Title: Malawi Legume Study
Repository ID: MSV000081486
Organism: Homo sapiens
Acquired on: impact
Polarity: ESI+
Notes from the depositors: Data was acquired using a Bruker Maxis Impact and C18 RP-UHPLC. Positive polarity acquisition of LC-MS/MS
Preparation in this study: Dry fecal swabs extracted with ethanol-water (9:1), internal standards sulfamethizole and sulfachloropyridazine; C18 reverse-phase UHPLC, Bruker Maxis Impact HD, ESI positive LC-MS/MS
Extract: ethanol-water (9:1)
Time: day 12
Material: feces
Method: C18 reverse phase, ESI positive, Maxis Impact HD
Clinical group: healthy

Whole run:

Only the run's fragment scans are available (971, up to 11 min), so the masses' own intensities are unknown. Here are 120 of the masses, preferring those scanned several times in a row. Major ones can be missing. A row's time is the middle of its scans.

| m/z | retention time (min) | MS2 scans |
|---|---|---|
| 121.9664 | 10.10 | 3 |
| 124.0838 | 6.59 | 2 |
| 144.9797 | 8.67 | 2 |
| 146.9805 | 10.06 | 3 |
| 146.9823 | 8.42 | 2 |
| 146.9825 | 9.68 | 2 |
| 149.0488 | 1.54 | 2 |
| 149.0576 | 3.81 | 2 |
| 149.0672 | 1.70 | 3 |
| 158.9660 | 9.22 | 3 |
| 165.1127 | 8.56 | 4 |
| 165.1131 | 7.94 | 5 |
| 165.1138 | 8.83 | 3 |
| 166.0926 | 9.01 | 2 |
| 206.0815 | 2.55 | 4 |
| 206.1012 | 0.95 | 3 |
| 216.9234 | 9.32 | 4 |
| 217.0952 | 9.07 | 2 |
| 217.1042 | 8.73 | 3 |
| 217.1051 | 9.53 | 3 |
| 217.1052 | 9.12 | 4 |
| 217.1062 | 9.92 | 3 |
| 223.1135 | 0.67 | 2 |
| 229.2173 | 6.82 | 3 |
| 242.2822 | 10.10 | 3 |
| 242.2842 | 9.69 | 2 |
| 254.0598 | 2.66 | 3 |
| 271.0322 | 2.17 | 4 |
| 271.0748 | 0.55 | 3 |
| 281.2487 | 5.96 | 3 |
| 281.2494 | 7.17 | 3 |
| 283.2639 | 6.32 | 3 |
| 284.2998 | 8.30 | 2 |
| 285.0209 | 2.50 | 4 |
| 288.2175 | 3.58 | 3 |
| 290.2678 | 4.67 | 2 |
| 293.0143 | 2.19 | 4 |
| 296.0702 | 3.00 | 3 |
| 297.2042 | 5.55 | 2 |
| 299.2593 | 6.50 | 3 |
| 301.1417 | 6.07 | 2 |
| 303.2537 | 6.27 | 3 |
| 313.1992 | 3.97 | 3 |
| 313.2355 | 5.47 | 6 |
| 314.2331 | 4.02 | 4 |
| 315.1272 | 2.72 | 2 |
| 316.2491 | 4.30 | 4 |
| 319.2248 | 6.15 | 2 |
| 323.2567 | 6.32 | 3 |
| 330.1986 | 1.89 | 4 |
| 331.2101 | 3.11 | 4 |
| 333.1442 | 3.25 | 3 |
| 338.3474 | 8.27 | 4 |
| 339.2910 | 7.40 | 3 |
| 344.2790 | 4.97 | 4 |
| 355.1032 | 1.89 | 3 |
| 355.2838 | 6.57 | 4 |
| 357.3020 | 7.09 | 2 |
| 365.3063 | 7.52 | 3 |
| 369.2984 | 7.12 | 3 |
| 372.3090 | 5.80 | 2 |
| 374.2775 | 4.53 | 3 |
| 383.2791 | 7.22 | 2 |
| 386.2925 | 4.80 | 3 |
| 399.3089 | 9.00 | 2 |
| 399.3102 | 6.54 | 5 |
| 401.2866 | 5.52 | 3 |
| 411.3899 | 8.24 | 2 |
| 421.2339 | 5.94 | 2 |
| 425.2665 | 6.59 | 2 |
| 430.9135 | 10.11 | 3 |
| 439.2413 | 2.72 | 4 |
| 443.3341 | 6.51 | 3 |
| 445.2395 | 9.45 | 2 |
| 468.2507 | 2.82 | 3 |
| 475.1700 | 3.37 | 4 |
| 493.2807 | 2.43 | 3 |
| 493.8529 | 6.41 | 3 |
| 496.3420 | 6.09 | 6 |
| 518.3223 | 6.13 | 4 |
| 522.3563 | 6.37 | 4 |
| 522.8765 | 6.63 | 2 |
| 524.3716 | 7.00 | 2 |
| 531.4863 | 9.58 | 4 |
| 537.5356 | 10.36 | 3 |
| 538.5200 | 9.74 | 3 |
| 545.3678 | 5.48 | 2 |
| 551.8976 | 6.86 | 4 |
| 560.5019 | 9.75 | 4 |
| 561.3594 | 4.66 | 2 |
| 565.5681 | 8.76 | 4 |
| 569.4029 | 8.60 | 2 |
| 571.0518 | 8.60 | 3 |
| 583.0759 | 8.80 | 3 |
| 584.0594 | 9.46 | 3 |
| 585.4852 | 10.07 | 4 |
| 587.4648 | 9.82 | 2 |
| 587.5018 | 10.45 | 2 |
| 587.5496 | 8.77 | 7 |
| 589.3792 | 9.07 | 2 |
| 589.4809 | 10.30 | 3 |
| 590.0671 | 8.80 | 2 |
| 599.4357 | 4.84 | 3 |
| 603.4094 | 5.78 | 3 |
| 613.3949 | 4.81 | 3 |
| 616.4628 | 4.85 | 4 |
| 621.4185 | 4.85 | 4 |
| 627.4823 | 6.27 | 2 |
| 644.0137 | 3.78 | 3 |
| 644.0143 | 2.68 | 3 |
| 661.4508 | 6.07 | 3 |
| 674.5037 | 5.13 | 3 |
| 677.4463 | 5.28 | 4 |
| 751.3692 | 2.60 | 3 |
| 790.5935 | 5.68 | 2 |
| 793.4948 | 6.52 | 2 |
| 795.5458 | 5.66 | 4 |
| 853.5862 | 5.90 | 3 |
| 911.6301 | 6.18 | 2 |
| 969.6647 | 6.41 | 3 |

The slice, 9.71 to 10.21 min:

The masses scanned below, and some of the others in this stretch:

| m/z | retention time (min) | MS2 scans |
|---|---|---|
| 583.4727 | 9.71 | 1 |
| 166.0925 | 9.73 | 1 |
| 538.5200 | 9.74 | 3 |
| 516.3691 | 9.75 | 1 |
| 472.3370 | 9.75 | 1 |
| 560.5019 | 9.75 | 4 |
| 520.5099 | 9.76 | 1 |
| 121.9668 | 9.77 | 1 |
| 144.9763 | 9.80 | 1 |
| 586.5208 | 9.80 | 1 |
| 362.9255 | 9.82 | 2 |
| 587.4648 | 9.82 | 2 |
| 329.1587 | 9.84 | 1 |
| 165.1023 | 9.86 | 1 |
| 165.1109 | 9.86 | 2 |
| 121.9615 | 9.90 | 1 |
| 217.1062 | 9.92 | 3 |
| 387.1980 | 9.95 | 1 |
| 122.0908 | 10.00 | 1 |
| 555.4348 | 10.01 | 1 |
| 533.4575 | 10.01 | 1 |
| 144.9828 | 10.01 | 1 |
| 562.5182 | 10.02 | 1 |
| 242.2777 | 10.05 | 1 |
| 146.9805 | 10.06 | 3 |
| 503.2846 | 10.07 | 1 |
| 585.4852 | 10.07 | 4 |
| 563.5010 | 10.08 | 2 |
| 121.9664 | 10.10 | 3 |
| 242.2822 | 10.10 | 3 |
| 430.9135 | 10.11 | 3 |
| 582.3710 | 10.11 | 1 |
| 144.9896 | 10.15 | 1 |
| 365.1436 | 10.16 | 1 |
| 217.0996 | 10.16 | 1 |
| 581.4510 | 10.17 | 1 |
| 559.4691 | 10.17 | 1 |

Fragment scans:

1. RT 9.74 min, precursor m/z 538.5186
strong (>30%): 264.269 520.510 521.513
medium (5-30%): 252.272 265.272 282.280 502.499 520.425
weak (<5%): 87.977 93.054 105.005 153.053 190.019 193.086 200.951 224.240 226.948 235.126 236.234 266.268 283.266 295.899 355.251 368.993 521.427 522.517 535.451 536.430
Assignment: Fragments are those of a ceramide. Mass fits Cer 18:1;O2/16:0, C34H67NO3, as [M+H]+.
Peaks: m/z 264.269 C18H34N+; m/z 282.280 C18H36NO+; m/z 502.499 C34H64NO+ loss of 2 H2O; m/z 520.510 C34H66NO2+ loss of H2O

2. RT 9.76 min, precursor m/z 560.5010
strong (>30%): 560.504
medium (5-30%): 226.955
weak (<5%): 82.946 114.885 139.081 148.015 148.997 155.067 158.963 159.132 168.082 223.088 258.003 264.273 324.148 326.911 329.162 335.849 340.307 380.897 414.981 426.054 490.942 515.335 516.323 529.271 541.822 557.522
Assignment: Appears at about the same time as scan 1, and together they fit one molecule, C34H67NO3, as [M+H]+ there and [M+Na]+ here. From this scan alone: Best ion formula, uncertain: C36H66NO3+. A better scan would help confirm this.

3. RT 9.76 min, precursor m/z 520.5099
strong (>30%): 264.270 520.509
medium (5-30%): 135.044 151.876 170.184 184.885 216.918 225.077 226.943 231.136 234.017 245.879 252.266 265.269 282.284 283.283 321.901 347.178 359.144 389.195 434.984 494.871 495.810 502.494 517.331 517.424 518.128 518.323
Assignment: Comes out with scan 1, and the two masses fit one molecule, C34H67NO3, as [M+H]+ there and [M+H-H2O]+ here. That would make the ion C34H66NO2+.

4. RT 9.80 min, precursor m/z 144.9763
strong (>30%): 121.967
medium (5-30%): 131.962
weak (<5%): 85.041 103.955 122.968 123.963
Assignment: Likely inorganic or metal-containing ion. (p = 0.80)

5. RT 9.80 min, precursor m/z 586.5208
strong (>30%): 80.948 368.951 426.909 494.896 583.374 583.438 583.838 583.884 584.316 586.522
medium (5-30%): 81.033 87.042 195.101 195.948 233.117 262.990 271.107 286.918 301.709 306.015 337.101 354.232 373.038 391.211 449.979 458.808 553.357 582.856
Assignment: Ion formula C36H69NNaO3+; adduct and structure open. This ion alone may not settle the call. Much of the strong signal is not assigned to this ion.

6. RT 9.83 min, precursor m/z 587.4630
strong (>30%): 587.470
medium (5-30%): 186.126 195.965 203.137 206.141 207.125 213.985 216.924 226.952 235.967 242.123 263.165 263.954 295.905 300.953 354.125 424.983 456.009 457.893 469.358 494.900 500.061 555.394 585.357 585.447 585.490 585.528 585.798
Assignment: Best ion formula, uncertain: C37H63O5+. A better scan would help confirm this.

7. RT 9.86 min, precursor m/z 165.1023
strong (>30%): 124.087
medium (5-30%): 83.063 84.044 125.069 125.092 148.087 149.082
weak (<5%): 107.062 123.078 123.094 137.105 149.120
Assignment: Best ion formula, uncertain: C9H13N2O+. This ion alone may not settle the call.

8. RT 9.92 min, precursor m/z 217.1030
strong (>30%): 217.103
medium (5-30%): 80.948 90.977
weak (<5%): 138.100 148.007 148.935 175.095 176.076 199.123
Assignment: Likely inorganic or metal-containing ion. (p = 0.80)

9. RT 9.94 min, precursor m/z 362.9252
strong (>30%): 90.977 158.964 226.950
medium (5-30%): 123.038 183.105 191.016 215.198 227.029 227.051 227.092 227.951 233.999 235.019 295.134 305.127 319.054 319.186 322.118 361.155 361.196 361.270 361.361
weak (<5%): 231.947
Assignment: Likely salt cluster ion. (p = 0.80)

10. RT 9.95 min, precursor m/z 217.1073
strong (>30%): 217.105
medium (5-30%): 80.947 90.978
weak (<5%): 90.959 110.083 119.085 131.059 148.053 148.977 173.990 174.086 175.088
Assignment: Likely inorganic or metal-containing ion. A better scan would help confirm this. (p = 0.72)

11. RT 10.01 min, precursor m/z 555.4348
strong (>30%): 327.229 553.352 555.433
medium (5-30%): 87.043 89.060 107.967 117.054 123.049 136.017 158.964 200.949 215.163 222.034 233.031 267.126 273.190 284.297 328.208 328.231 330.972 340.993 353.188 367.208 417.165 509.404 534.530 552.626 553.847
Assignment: Fragments with one fitting formula: 117.054 C5H9O3+, 89.060 C4H9O2+, 87.043 C4H7O2+. Possible markers: 89.060 (polyethylene glycol unit).

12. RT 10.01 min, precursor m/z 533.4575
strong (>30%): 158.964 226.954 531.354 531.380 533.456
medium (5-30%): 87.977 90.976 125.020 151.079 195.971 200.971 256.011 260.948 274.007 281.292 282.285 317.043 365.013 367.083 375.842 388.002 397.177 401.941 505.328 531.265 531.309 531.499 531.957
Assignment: Ion formula C32H62NaO4+; adduct and structure open. This ion alone may not settle the call. Much of the strong signal is not assigned to this ion.

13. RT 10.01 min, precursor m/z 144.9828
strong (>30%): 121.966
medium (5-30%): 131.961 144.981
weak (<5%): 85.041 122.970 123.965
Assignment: Best ion formula, uncertain: C5H2N2NaS+. The call may need more than this one scan. Much of the strong signal is not assigned to this ion.

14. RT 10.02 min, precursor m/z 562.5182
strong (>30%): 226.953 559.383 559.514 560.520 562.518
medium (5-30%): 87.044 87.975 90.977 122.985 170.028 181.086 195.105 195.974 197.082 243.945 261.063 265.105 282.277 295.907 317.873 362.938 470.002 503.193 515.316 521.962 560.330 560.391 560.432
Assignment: Best ion formula, uncertain: C36H68NO3+. A better scan would help confirm this.

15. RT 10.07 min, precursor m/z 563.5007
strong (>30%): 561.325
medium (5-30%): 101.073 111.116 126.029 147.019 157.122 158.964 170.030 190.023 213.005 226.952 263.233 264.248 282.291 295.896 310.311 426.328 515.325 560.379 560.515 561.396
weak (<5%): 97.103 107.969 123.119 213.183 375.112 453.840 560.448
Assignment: Best ion formula, uncertain: C36H67O4+. A better scan would help confirm this. Much of the strong signal is not assigned to this ion.

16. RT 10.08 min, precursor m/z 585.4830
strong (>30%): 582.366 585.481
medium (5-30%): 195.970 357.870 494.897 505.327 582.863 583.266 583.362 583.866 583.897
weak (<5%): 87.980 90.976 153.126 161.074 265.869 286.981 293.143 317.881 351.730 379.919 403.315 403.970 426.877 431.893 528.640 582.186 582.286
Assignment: Best ion formula, uncertain: C36H66NaO4+. A better scan would help confirm this.

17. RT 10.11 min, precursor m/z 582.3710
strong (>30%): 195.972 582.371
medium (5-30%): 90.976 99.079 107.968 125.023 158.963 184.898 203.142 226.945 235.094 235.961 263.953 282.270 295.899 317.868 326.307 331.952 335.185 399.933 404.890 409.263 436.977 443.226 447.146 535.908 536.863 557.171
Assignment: Unassigned.

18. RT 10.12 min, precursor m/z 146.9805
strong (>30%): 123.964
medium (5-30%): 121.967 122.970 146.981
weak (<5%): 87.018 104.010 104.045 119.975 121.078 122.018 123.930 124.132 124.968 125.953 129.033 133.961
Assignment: Likely inorganic or metal-containing ion. (p = 0.80)

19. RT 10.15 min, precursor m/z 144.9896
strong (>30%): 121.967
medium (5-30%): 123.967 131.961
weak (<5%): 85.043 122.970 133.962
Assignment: Likely inorganic or metal-containing ion. (p = 0.80)

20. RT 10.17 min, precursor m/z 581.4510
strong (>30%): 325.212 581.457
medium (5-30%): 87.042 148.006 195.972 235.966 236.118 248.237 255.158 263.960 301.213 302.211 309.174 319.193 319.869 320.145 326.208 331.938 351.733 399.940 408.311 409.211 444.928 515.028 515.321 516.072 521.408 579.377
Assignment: Best ion formula, uncertain: C36H62NaO4+. A better scan would help confirm this.

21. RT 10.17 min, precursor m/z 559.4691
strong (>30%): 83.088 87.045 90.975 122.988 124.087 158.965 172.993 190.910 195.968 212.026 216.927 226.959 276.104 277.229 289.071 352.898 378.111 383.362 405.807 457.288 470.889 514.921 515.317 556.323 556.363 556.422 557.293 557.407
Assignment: Best ion formula, uncertain: C36H63O4+. A better scan would help confirm this.

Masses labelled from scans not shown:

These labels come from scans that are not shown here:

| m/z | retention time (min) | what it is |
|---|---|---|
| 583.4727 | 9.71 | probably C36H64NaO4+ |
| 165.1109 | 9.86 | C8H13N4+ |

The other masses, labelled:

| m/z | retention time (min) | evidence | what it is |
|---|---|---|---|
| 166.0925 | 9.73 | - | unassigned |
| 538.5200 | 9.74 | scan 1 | Cer 18:1;O2/16:0, C34H67NO3 [M+H]+ |
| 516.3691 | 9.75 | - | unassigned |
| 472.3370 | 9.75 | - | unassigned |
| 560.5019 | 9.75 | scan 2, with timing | tentatively C36H66NO3+, though it may just be [M+Na]+ of the molecule that gives 538.5200 (Cer 18:1;O2/16:0) |
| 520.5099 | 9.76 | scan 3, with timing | probably [M+H-H2O]+ of the molecule that gives 538.5200 (Cer 18:1;O2/16:0) |
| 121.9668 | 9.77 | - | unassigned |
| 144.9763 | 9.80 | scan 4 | probably an inorganic or metal-containing ion |
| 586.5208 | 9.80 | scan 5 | probably C36H69NNaO3+ (the spectrum may be mixed) |
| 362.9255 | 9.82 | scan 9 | probably a salt cluster ion |
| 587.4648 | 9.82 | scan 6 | tentatively C37H63O5+ |
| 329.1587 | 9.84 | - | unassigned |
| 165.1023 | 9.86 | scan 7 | tentatively C9H13N2O+ |
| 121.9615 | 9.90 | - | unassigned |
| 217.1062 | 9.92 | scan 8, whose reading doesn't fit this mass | unassigned |
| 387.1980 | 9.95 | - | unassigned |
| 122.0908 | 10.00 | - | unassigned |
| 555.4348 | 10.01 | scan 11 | unassigned |
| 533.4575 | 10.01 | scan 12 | probably C32H62NaO4+ (the spectrum may be mixed) |
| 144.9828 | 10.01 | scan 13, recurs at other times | tentatively C5H2N2NaS+ (the spectrum may be mixed) (perhaps background, or a peak's tail) |
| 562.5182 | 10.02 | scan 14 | tentatively C36H68NO3+ |
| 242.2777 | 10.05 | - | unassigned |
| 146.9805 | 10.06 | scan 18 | probably an inorganic or metal-containing ion |
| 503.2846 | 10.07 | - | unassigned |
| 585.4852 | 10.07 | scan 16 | tentatively C36H66NaO4+ |
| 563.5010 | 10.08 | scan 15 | tentatively C36H67O4+ (the spectrum may be mixed) |
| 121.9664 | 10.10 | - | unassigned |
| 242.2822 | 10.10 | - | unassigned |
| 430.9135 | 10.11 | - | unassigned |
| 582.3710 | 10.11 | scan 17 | unassigned |
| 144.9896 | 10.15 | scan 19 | probably an inorganic or metal-containing ion |
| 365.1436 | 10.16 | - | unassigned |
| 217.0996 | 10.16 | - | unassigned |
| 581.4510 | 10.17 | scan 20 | tentatively C36H62NaO4+ |
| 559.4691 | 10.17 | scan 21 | tentatively C36H63O4+ |

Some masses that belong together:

- At 9.74 min, 2 masses probably come from one molecule, Cer 18:1;O2/16:0 (C34H67NO3): 538.5200 [M+H]+ and 520.5099 [M+H-H2O]+.